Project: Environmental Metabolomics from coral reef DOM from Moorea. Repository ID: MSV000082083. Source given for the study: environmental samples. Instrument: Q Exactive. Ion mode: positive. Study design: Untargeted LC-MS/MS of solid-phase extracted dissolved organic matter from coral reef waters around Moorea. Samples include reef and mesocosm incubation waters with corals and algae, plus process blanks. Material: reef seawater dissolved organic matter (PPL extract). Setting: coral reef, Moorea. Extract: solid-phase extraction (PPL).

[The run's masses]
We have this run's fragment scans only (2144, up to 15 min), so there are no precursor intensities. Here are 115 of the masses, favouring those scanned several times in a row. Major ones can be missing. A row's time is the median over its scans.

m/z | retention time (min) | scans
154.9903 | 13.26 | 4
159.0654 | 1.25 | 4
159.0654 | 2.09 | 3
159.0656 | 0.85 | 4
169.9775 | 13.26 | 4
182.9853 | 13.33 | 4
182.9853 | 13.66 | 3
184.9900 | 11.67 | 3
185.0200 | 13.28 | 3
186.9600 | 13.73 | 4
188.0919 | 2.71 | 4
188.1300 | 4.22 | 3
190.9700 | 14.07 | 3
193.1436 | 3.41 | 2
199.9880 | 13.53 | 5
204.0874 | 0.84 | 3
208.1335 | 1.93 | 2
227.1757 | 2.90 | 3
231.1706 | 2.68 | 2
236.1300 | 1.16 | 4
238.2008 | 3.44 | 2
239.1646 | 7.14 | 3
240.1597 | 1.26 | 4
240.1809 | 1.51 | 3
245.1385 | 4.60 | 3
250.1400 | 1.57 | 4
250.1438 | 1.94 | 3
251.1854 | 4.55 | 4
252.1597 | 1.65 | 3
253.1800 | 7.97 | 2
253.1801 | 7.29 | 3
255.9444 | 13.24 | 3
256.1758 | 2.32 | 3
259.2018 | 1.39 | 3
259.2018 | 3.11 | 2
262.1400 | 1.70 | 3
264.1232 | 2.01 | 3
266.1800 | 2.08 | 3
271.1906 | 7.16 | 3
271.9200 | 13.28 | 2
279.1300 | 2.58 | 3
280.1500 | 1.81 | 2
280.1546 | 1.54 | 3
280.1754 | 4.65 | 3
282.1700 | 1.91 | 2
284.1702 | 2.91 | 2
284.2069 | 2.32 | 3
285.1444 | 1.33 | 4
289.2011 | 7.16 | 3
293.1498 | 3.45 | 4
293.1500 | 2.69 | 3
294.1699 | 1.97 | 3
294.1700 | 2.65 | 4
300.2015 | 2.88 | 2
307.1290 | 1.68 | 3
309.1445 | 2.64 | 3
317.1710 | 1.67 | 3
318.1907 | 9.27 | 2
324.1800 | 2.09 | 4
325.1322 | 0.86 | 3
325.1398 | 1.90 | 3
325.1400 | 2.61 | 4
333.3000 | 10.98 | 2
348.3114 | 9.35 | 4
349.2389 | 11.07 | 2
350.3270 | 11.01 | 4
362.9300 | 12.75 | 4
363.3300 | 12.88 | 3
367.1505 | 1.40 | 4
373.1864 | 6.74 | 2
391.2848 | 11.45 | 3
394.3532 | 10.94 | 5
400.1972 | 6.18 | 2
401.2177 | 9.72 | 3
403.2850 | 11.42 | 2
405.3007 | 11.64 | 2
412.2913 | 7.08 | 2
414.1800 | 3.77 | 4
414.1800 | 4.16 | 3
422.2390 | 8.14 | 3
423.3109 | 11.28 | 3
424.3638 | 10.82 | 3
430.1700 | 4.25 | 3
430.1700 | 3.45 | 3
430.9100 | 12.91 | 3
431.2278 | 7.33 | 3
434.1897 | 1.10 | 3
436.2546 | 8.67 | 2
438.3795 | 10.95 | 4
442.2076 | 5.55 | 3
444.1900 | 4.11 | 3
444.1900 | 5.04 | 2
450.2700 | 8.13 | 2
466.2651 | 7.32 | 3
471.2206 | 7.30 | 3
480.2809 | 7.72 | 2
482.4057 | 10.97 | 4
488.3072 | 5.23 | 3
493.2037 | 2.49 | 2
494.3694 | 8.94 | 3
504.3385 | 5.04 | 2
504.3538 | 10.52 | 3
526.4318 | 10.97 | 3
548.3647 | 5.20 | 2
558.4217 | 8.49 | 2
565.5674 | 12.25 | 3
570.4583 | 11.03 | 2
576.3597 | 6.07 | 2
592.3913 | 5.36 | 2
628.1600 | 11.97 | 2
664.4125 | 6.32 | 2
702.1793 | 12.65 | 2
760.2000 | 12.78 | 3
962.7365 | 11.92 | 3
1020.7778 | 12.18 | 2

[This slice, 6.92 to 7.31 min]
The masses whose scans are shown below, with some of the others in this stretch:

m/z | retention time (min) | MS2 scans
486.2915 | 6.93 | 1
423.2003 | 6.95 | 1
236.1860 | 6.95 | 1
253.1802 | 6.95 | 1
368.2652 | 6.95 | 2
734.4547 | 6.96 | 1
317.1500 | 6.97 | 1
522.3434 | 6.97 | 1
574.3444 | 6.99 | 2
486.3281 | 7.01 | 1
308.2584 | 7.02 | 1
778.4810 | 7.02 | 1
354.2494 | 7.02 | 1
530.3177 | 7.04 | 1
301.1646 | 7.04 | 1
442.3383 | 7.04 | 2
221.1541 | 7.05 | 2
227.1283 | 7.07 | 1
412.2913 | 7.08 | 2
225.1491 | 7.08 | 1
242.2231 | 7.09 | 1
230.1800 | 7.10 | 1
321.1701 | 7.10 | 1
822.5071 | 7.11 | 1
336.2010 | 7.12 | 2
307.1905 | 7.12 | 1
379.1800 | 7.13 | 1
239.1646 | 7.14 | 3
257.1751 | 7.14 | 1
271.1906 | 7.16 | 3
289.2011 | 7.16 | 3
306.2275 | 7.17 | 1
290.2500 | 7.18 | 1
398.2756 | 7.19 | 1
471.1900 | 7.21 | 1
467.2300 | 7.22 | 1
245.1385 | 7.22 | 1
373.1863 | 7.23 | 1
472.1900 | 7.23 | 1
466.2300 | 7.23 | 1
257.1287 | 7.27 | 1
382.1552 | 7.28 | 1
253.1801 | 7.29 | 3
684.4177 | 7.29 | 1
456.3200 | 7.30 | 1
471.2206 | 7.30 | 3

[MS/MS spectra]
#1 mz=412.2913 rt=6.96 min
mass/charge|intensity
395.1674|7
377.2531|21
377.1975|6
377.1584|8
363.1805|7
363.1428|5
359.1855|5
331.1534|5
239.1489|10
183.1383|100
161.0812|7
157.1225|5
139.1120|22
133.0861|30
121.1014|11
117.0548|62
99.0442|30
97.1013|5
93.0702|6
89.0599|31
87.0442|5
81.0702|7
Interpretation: Likely formula C19H38O8 ([M+NH4]+, ion C19H42NO8+). Confidence 0.95.
Assigned peaks: m/z 81.0702 C6H9+; m/z 87.0442 C4H7O2+; m/z 89.0599 C4H9O2+; m/z 93.0702 C7H9+; m/z 97.1013 C7H13+; m/z 99.0442 C5H7O2+; m/z 117.0548 C5H9O3+; m/z 121.1014 C9H13+; m/z 133.0861 C6H13O3+; m/z 139.1120 C9H15O+; m/z 157.1225 C9H17O2+; m/z 161.0812 C7H13O4+; m/z 183.1383 C11H19O2+; m/z 239.1489 C10H23O6+; m/z 377.2531 C19H37O7+

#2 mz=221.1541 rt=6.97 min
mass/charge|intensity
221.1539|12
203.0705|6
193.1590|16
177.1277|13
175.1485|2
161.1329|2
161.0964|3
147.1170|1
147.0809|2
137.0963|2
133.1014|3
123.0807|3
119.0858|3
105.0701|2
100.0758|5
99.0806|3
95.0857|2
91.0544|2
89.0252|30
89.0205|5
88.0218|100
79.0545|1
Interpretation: Composition C14H21O2+; not identified further. Some main peaks are unassigned, so the spectrum may be mixed.

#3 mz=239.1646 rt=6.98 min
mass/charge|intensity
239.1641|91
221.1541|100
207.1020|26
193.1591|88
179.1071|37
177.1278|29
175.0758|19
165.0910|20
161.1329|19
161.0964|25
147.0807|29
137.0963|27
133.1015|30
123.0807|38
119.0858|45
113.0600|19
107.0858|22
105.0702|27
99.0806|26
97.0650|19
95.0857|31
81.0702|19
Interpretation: Composition C14H23O3+; not identified further. Confidence 1.00.
Assigned peaks: m/z 81.0702 C6H9+; m/z 95.0857 C7H11+; m/z 97.0650 C6H9O+; m/z 99.0806 C6H11O+; m/z 105.0702 C8H9+; m/z 107.0858 C8H11+; m/z 113.0600 C6H9O2+; m/z 119.0858 C9H11+; m/z 123.0807 C8H11O+; m/z 133.1015 C10H13+; m/z 137.0963 C9H13O+; m/z 161.0964 C11H13O+; m/z 161.1329 C12H17+; m/z 165.0910 C10H13O2+; m/z 177.1278 C12H17O+; m/z 179.1071 C11H15O2+; m/z 193.1591 C13H21O+; m/z 221.1541 C14H21O2+; m/z 239.1641 C14H23O3+ precursor

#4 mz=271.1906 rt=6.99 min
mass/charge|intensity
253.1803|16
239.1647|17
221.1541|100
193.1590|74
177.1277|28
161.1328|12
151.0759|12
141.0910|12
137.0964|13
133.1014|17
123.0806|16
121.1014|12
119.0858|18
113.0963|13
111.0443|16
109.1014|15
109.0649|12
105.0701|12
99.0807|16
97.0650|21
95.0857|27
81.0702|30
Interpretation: Likely formula C15H26O4 ([M+H]+, ion C15H27O4+). Confidence 0.83.
Assigned peaks: m/z 81.0702 C6H9+; m/z 95.0857 C7H11+; m/z 97.0650 C6H9O+; m/z 99.0807 C6H11O+; m/z 105.0701 C8H9+; m/z 109.0649 C7H9O+; m/z 109.1014 C8H13+; m/z 111.0443 C6H7O2+; m/z 113.0963 C7H13O+; m/z 119.0858 C9H11+; m/z 121.1014 C9H13+; m/z 123.0806 C8H11O+; m/z 133.1014 C10H13+; m/z 137.0964 C9H13O+; m/z 141.0910 C8H13O2+; m/z 161.1328 C12H17+; m/z 177.1277 C12H17O+; m/z 193.1590 C13H21O+; m/z 221.1541 C14H21O2+; m/z 239.1647 C14H23O3+; m/z 253.1803 C15H25O3+

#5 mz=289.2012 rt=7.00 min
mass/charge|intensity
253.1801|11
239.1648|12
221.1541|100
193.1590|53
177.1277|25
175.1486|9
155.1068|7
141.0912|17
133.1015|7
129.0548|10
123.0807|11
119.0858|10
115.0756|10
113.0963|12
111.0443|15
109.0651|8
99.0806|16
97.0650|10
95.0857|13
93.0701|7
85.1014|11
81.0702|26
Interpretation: Likely formula C15H28O5 ([M+H]+, ion C15H29O5+). Confidence 0.99.
Assigned peaks: m/z 81.0702 C6H9+; m/z 85.1014 C6H13+; m/z 93.0701 C7H9+; m/z 95.0857 C7H11+; m/z 97.0650 C6H9O+; m/z 99.0806 C6H11O+; m/z 109.0651 C7H9O+; m/z 111.0443 C6H7O2+; m/z 113.0963 C7H13O+; m/z 115.0756 C6H11O2+; m/z 119.0858 C9H11+; m/z 123.0807 C8H11O+; m/z 129.0548 C6H9O3+; m/z 133.1015 C10H13+; m/z 141.0912 C8H13O2+; m/z 155.1068 C9H15O2+; m/z 175.1486 C13H19+; m/z 177.1277 C12H17O+; m/z 193.1590 C13H21O+; m/z 221.1541 C14H21O2+; m/z 239.1648 C14H23O3+; m/z 253.1801 C15H25O3+

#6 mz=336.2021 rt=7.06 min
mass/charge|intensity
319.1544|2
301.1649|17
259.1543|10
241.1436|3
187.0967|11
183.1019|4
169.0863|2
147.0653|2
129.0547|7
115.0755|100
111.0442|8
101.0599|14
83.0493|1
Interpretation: Likely formula C15H26O7 ([M+NH4]+, ion C15H30NO7+). Confidence 0.99.
Assigned peaks: m/z 101.0599 C5H9O2+; m/z 111.0442 C6H7O2+; m/z 115.0755 C6H11O2+; m/z 129.0547 C6H9O3+; m/z 187.0967 C9H15O4+; m/z 259.1543 C13H23O5+; m/z 301.1649 C15H25O6+

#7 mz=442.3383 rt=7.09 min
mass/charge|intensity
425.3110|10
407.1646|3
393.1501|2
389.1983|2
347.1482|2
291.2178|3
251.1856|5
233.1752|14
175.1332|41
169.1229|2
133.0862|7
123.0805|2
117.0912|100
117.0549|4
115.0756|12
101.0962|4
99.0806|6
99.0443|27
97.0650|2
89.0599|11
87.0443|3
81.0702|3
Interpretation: [M+NH4]+ of C21H44O8; a weak lead is PPG (7), CC(O)COC(C)COC(C)COC(C)COC(C)COC(C)COC(C)CO or something close to it. Confidence 0.56.
Candidates for C21H44O8 [M+NH4]+, with the chance of each: PPG (7), CC(O)COC(C)COC(C)COC(C)COC(C)COC(C)COC(C)CO: 0.08; OCCCOCCCOCCCOCCCOCCCOCCCOCCCO: 0.03; not listed: 0.89
Assigned peaks: m/z 89.0599 C4H9O2+; m/z 99.0443 C5H7O2+; m/z 99.0806 C6H11O+; m/z 115.0756 C6H11O2+; m/z 117.0549 C5H9O3+; m/z 117.0912 C6H13O2+; m/z 133.0862 C6H13O3+; m/z 175.1332 C9H19O3+; m/z 233.1752 C12H25O4+; m/z 251.1856 C12H27O5+; m/z 425.3110 C21H45O8+

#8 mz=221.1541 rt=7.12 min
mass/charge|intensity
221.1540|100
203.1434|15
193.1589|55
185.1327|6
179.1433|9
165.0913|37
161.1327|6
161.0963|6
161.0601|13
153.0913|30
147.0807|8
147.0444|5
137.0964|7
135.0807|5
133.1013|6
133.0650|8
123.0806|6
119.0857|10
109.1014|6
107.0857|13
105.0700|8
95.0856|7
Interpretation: Composition C14H21O2+; not identified further. Confidence 1.00.
Assigned peaks: m/z 95.0856 C7H11+; m/z 105.0700 C8H9+; m/z 107.0857 C8H11+; m/z 109.1014 C8H13+; m/z 119.0857 C9H11+; m/z 123.0806 C8H11O+; m/z 133.0650 C9H9O+; m/z 133.1013 C10H13+; m/z 135.0807 C9H11O+; m/z 137.0964 C9H13O+; m/z 147.0807 C10H11O+; m/z 153.0913 C9H13O2+; m/z 161.0963 C11H13O+; m/z 161.1327 C12H17+; m/z 165.0913 C10H13O2+; m/z 179.1433 C12H19O+; m/z 185.1327 C14H17+; m/z 193.1589 C13H21O+; m/z 203.1434 C14H19O+; m/z 221.1540 C14H21O2+ precursor

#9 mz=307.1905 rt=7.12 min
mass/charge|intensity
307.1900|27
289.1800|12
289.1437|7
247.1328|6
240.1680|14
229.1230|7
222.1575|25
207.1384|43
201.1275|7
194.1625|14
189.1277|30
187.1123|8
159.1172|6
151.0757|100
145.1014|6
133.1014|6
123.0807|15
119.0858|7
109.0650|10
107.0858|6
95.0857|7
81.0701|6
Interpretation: Composition C18H27O4+; not identified further. Confidence 1.00.
Assigned peaks: m/z 81.0701 C6H9+; m/z 95.0857 C7H11+; m/z 107.0858 C8H11+; m/z 109.0650 C7H9O+; m/z 119.0858 C9H11+; m/z 123.0807 C8H11O+; m/z 133.1014 C10H13+; m/z 145.1014 C11H13+; m/z 151.0757 C9H11O2+; m/z 159.1172 C12H15+; m/z 187.1123 C13H15O+; m/z 189.1277 C13H17O+; m/z 201.1275 C14H17O+; m/z 207.1384 C13H19O2+; m/z 229.1230 C15H17O2+; m/z 247.1328 C15H19O3+; m/z 289.1800 C18H25O3+; m/z 307.1900 C18H27O4+ precursor

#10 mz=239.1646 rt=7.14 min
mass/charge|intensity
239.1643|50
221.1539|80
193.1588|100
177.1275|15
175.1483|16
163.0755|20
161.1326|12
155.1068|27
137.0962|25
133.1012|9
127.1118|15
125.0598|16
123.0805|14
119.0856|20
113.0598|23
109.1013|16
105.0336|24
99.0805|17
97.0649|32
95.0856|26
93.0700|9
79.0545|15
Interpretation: Composition C14H23O3+; not identified further. Confidence 1.00.
Assigned peaks: m/z 79.0545 C6H7+; m/z 93.0700 C7H9+; m/z 95.0856 C7H11+; m/z 97.0649 C6H9O+; m/z 99.0805 C6H11O+; m/z 105.0336 C7H5O+; m/z 109.1013 C8H13+; m/z 113.0598 C6H9O2+; m/z 119.0856 C9H11+; m/z 123.0805 C8H11O+; m/z 125.0598 C7H9O2+; m/z 127.1118 C8H15O+; m/z 133.1012 C10H13+; m/z 137.0962 C9H13O+; m/z 155.1068 C9H15O2+; m/z 161.1326 C12H17+; m/z 175.1483 C13H19+; m/z 177.1275 C12H17O+; m/z 193.1588 C13H21O+; m/z 221.1539 C14H21O2+; m/z 239.1643 C14H23O3+ precursor

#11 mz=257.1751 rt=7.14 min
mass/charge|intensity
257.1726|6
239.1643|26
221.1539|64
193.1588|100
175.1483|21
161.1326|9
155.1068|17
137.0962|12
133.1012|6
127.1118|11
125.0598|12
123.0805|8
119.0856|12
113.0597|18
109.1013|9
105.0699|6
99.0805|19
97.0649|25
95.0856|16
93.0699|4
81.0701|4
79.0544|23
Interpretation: Composition C14H25O4+; not identified further. Confidence 1.00.
Assigned peaks: m/z 79.0544 C6H7+; m/z 81.0701 C6H9+; m/z 93.0699 C7H9+; m/z 95.0856 C7H11+; m/z 97.0649 C6H9O+; m/z 99.0805 C6H11O+; m/z 105.0699 C8H9+; m/z 109.1013 C8H13+; m/z 113.0597 C6H9O2+; m/z 119.0856 C9H11+; m/z 123.0805 C8H11O+; m/z 125.0598 C7H9O2+; m/z 127.1118 C8H15O+; m/z 133.1012 C10H13+; m/z 137.0962 C9H13O+; m/z 155.1068 C9H15O2+; m/z 161.1326 C12H17+; m/z 175.1483 C13H19+; m/z 193.1588 C13H21O+; m/z 221.1539 C14H21O2+; m/z 239.1643 C14H23O3+; m/z 257.1726 C14H25O4+ precursor

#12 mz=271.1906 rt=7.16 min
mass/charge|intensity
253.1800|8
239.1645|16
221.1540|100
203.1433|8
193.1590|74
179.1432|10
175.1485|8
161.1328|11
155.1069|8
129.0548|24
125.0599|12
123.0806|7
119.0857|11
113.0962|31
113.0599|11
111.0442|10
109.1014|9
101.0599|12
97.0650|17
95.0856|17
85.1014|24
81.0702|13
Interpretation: Elutes with scan 5, and the two masses fit one molecule, C15H28O5, as [M+H]+ there and [M+H-H2O]+ here. So this ion is probably C15H27O4+.
Assigned peaks: m/z 81.0702 C6H9+; m/z 85.1014 C6H13+; m/z 95.0856 C7H11+; m/z 97.0650 C6H9O+; m/z 101.0599 C5H9O2+; m/z 109.1014 C8H13+; m/z 111.0442 C6H7O2+; m/z 113.0599 C6H9O2+; m/z 113.0962 C7H13O+; m/z 119.0857 C9H11+; m/z 123.0806 C8H11O+; m/z 125.0599 C7H9O2+; m/z 129.0548 C6H9O3+; m/z 155.1069 C9H15O2+; m/z 161.1328 C12H17+; m/z 175.1485 C13H19+; m/z 179.1432 C12H19O+; m/z 193.1590 C13H21O+; m/z 203.1433 C14H19O+; m/z 221.1540 C14H21O2+; m/z 239.1645 C14H23O3+; m/z 253.1800 C15H25O3+

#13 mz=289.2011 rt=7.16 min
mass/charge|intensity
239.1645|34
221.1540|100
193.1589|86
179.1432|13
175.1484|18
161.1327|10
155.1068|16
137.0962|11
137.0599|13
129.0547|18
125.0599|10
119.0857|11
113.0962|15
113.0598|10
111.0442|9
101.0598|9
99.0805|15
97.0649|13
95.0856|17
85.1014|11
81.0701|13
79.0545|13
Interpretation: Likely formula C15H28O5 ([M+H]+, ion C15H29O5+). Confidence 1.00.
Assigned peaks: m/z 79.0545 C6H7+; m/z 81.0701 C6H9+; m/z 85.1014 C6H13+; m/z 95.0856 C7H11+; m/z 97.0649 C6H9O+; m/z 99.0805 C6H11O+; m/z 101.0598 C5H9O2+; m/z 111.0442 C6H7O2+; m/z 113.0598 C6H9O2+; m/z 113.0962 C7H13O+; m/z 119.0857 C9H11+; m/z 125.0599 C7H9O2+; m/z 129.0547 C6H9O3+; m/z 137.0599 C8H9O2+; m/z 137.0962 C9H13O+; m/z 155.1068 C9H15O2+; m/z 161.1327 C12H17+; m/z 175.1484 C13H19+; m/z 179.1432 C12H19O+; m/z 193.1589 C13H21O+; m/z 221.1540 C14H21O2+; m/z 239.1645 C14H23O3+

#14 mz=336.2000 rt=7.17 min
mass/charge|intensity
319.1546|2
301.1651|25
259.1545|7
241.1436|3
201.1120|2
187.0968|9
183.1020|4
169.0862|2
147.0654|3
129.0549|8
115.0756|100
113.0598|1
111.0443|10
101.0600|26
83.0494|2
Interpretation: Likely formula C15H26O7 ([M+NH4]+, ion C15H30NO7+). Confidence 0.99.
Assigned peaks: m/z 101.0600 C5H9O2+; m/z 111.0443 C6H7O2+; m/z 115.0756 C6H11O2+; m/z 129.0549 C6H9O3+; m/z 183.1020 C10H15O3+; m/z 187.0968 C9H15O4+; m/z 259.1545 C13H23O5+; m/z 301.1651 C15H25O6+

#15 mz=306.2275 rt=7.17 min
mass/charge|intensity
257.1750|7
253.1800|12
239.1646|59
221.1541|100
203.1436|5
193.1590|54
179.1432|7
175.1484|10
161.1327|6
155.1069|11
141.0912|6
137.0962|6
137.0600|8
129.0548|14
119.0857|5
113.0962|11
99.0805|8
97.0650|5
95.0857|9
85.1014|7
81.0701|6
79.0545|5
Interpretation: Appears at about the same time as scan 5, and together they fit one molecule, C15H28O5, as [M+H]+ there and [M+NH4]+ here. That would make the ion C15H32NO5+.
Assigned peaks: m/z 79.0545 C6H7+; m/z 81.0701 C6H9+; m/z 85.1014 C6H13+; m/z 95.0857 C7H11+; m/z 97.0650 C6H9O+; m/z 99.0805 C6H11O+; m/z 113.0962 C7H13O+; m/z 119.0857 C9H11+; m/z 129.0548 C6H9O3+; m/z 137.0600 C8H9O2+; m/z 137.0962 C9H13O+; m/z 141.0912 C8H13O2+; m/z 155.1069 C9H15O2+; m/z 161.1327 C12H17+; m/z 175.1484 C13H19+; m/z 179.1432 C12H19O+; m/z 193.1590 C13H21O+; m/z 203.1436 C14H19O+; m/z 221.1541 C14H21O2+; m/z 239.1646 C14H23O3+; m/z 253.1800 C15H25O3+; m/z 257.1750 C14H25O4+

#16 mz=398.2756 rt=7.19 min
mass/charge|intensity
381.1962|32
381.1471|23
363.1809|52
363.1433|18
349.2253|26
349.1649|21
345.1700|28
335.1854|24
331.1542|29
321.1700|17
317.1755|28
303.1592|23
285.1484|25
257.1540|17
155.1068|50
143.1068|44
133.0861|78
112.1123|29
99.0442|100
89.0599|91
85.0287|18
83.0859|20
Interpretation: Composition C18H40NO8+; not identified further. This scan alone may not settle the call. Confidence 0.97.
Assigned peaks: m/z 83.0859 C6H11+; m/z 85.0287 C4H5O2+; m/z 89.0599 C4H9O2+; m/z 99.0442 C5H7O2+; m/z 133.0861 C6H13O3+; m/z 143.1068 C8H15O2+; m/z 155.1068 C9H15O2+

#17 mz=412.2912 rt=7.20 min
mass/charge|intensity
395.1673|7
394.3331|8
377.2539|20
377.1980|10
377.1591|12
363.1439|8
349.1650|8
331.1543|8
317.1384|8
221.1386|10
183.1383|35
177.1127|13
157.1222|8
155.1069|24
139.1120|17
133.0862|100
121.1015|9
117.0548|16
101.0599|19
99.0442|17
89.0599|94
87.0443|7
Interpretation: Likely formula C19H38O8 ([M+NH4]+, ion C19H42NO8+). Confidence 0.93.
Assigned peaks: m/z 87.0443 C4H7O2+; m/z 89.0599 C4H9O2+; m/z 99.0442 C5H7O2+; m/z 101.0599 C5H9O2+; m/z 117.0548 C5H9O3+; m/z 121.1015 C9H13+; m/z 133.0862 C6H13O3+; m/z 139.1120 C9H15O+; m/z 155.1069 C9H15O2+; m/z 157.1222 C9H17O2+; m/z 177.1127 C8H17O4+; m/z 183.1383 C11H19O2+; m/z 221.1386 C10H21O5+; m/z 377.2539 C19H37O7+

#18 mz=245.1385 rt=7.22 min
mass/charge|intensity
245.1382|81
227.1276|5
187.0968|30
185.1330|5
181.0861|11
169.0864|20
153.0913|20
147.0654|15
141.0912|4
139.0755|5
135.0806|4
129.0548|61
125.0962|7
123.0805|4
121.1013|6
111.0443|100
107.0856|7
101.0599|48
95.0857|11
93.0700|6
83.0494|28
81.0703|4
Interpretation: Composition C12H21O5+; not identified further. Confidence 0.99.
Assigned peaks: m/z 81.0703 C6H9+; m/z 83.0494 C5H7O+; m/z 93.0700 C7H9+; m/z 95.0857 C7H11+; m/z 101.0599 C5H9O2+; m/z 107.0856 C8H11+; m/z 111.0443 C6H7O2+; m/z 121.1013 C9H13+; m/z 123.0805 C8H11O+; m/z 125.0962 C8H13O+; m/z 129.0548 C6H9O3+; m/z 135.0806 C9H11O+; m/z 139.0755 C8H11O2+; m/z 141.0912 C8H13O2+; m/z 147.0654 C6H11O4+; m/z 153.0913 C9H13O2+; m/z 169.0864 C9H13O3+; m/z 181.0861 C10H13O3+; m/z 187.0968 C9H15O4+; m/z 227.1276 C12H19O4+; m/z 245.1382 C12H21O5+ precursor

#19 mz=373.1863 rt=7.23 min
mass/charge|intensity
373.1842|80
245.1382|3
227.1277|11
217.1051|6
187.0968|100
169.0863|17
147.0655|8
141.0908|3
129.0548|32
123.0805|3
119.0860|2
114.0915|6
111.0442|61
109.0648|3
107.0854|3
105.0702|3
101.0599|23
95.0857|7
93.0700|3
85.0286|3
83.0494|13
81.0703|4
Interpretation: Composition C18H29O8+; not identified further. Confidence 0.96.
Assigned peaks: m/z 83.0494 C5H7O+; m/z 95.0857 C7H11+; m/z 101.0599 C5H9O2+; m/z 111.0442 C6H7O2+; m/z 129.0548 C6H9O3+; m/z 147.0655 C6H11O4+; m/z 169.0863 C9H13O3+; m/z 187.0968 C9H15O4+; m/z 227.1277 C12H19O4+; m/z 373.1842 C18H29O8+ precursor

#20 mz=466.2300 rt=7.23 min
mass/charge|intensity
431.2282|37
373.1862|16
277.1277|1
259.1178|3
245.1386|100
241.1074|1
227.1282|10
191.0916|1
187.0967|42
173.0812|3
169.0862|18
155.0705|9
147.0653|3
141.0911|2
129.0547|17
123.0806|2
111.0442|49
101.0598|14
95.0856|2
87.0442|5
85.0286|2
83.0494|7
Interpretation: Best ion formula, uncertain: C20H36NO11+. Confidence 0.68.
Candidates for C20H32O11 [M+NH4]+, with the chance of each: CC(O)CC(=O)OC(C)CC(=O)OC(C)CC(=O)OC(C)CC(=O)OC(C)CC(=O)O: 0.36; not listed: 0.64
Assigned peaks: m/z 83.0494 C5H7O+; m/z 87.0442 C4H7O2+; m/z 101.0598 C5H9O2+; m/z 111.0442 C6H7O2+; m/z 129.0547 C6H9O3+; m/z 155.0705 C8H11O3+; m/z 169.0862 C9H13O3+; m/z 187.0967 C9H15O4+; m/z 227.1282 C12H19O4+; m/z 245.1386 C12H21O5+; m/z 373.1862 C18H29O8+

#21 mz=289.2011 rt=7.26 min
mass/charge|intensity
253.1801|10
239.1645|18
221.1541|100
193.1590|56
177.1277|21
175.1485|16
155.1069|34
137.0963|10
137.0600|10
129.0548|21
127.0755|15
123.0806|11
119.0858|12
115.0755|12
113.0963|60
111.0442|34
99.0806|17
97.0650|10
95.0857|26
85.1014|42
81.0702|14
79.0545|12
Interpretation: Likely formula C15H28O5 ([M+H]+, ion C15H29O5+). Confidence 1.00.
Assigned peaks: m/z 79.0545 C6H7+; m/z 81.0702 C6H9+; m/z 85.1014 C6H13+; m/z 95.0857 C7H11+; m/z 97.0650 C6H9O+; m/z 99.0806 C6H11O+; m/z 111.0442 C6H7O2+; m/z 113.0963 C7H13O+; m/z 115.0755 C6H11O2+; m/z 119.0858 C9H11+; m/z 123.0806 C8H11O+; m/z 127.0755 C7H11O2+; m/z 129.0548 C6H9O3+; m/z 137.0600 C8H9O2+; m/z 137.0963 C9H13O+; m/z 155.1069 C9H15O2+; m/z 175.1485 C13H19+; m/z 177.1277 C12H17O+; m/z 193.1590 C13H21O+; m/z 221.1541 C14H21O2+; m/z 239.1645 C14H23O3+; m/z 253.1801 C15H25O3+

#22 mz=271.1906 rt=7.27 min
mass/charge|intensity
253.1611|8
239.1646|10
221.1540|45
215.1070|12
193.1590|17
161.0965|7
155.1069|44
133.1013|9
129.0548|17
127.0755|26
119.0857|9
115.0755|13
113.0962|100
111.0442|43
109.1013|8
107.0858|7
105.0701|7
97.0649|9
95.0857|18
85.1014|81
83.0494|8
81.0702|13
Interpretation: This mass peaks at the same time as that of scan 5, and the two masses fit one molecule, C15H28O5, as [M+H]+ there and [M+H-H2O]+ here. The ion is then C15H27O4+.
Assigned peaks: m/z 81.0702 C6H9+; m/z 83.0494 C5H7O+; m/z 85.1014 C6H13+; m/z 95.0857 C7H11+; m/z 97.0649 C6H9O+; m/z 105.0701 C8H9+; m/z 107.0858 C8H11+; m/z 109.1013 C8H13+; m/z 111.0442 C6H7O2+; m/z 113.0962 C7H13O+; m/z 115.0755 C6H11O2+; m/z 119.0857 C9H11+; m/z 127.0755 C7H11O2+; m/z 129.0548 C6H9O3+; m/z 133.1013 C10H13+; m/z 155.1069 C9H15O2+; m/z 193.1590 C13H21O+; m/z 221.1540 C14H21O2+; m/z 239.1646 C14H23O3+

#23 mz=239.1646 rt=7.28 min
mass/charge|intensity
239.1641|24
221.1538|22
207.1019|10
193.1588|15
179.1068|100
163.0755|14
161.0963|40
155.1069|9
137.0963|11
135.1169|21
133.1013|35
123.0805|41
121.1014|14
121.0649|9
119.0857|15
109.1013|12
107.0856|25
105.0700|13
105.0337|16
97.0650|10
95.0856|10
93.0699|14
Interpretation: Composition C14H23O3+; not identified further. Confidence 1.00.
Assigned peaks: m/z 93.0699 C7H9+; m/z 95.0856 C7H11+; m/z 97.0650 C6H9O+; m/z 105.0337 C7H5O+; m/z 105.0700 C8H9+; m/z 107.0856 C8H11+; m/z 109.1013 C8H13+; m/z 119.0857 C9H11+; m/z 121.0649 C8H9O+; m/z 121.1014 C9H13+; m/z 123.0805 C8H11O+; m/z 133.1013 C10H13+; m/z 135.1169 C10H15+; m/z 137.0963 C9H13O+; m/z 155.1069 C9H15O2+; m/z 161.0963 C11H13O+; m/z 179.1068 C11H15O2+; m/z 193.1588 C13H21O+; m/z 221.1538 C14H21O2+; m/z 239.1641 C14H23O3+ precursor

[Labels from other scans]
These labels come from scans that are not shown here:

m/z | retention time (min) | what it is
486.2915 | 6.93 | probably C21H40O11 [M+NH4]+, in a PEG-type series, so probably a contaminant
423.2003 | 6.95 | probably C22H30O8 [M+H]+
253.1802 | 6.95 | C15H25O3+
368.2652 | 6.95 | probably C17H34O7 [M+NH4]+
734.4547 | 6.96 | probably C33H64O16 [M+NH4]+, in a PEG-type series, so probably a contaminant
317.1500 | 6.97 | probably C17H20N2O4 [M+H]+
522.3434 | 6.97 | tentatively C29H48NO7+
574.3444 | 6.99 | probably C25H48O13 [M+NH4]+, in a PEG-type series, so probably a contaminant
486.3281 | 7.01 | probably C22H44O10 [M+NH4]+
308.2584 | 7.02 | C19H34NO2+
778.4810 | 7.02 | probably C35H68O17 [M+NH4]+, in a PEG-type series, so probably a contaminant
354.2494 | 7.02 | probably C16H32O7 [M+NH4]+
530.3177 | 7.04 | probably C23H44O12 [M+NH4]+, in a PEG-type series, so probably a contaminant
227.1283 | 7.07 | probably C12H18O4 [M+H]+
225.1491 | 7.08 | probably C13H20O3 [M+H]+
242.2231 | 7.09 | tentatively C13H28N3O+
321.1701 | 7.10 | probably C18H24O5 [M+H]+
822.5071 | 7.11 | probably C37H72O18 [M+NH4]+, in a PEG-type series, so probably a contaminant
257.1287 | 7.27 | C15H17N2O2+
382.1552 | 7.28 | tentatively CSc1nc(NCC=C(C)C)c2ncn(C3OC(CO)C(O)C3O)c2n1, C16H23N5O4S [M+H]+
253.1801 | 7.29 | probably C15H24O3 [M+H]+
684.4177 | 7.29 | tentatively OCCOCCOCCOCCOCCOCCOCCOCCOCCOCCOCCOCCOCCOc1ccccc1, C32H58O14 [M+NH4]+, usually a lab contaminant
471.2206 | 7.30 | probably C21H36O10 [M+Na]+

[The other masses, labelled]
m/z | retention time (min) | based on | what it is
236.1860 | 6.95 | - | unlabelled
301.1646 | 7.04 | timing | probably [M+H-H2O]+ of the molecule that gives 336.2010 (C15H26O7)
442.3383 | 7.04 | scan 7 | tentatively PPG (7) or an isomer, C21H44O8 [M+NH4]+, usually a lab contaminant
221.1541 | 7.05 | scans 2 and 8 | probably C14H21O2+ (the spectrum may be mixed)
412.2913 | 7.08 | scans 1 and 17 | probably C19H38O8 [M+NH4]+
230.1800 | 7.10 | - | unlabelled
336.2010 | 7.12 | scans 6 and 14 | probably C15H26O7 [M+NH4]+
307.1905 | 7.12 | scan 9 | C18H27O4+
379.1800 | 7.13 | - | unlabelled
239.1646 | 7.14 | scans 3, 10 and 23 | C14H23O3+
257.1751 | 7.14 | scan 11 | C14H25O4+
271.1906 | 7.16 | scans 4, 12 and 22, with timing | probably [M+H-H2O]+ of the molecule that gives 289.2011 (C15H28O5)
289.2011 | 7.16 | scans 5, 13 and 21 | probably C15H28O5 [M+H]+
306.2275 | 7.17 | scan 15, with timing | probably [M+NH4]+ of the molecule that gives 289.2011 (C15H28O5)
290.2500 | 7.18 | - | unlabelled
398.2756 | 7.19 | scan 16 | probably C18H40NO8+
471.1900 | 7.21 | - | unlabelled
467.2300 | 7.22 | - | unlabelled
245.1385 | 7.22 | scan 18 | C12H21O5+
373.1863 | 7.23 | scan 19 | C18H29O8+
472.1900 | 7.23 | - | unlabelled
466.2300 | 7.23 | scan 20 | tentatively C20H36NO11+
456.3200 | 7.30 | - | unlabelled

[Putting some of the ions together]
- At 7.12 min, 2 masses probably come from one molecule, C15H26O7: 336.2010 [M+NH4]+ and 301.1646 [M+H-H2O]+.
- At 7.16 min, 3 masses probably come from one molecule, C15H28O5: 289.2011 [M+H]+, 306.2275 [M+NH4]+ and 271.1906 [M+H-H2O]+.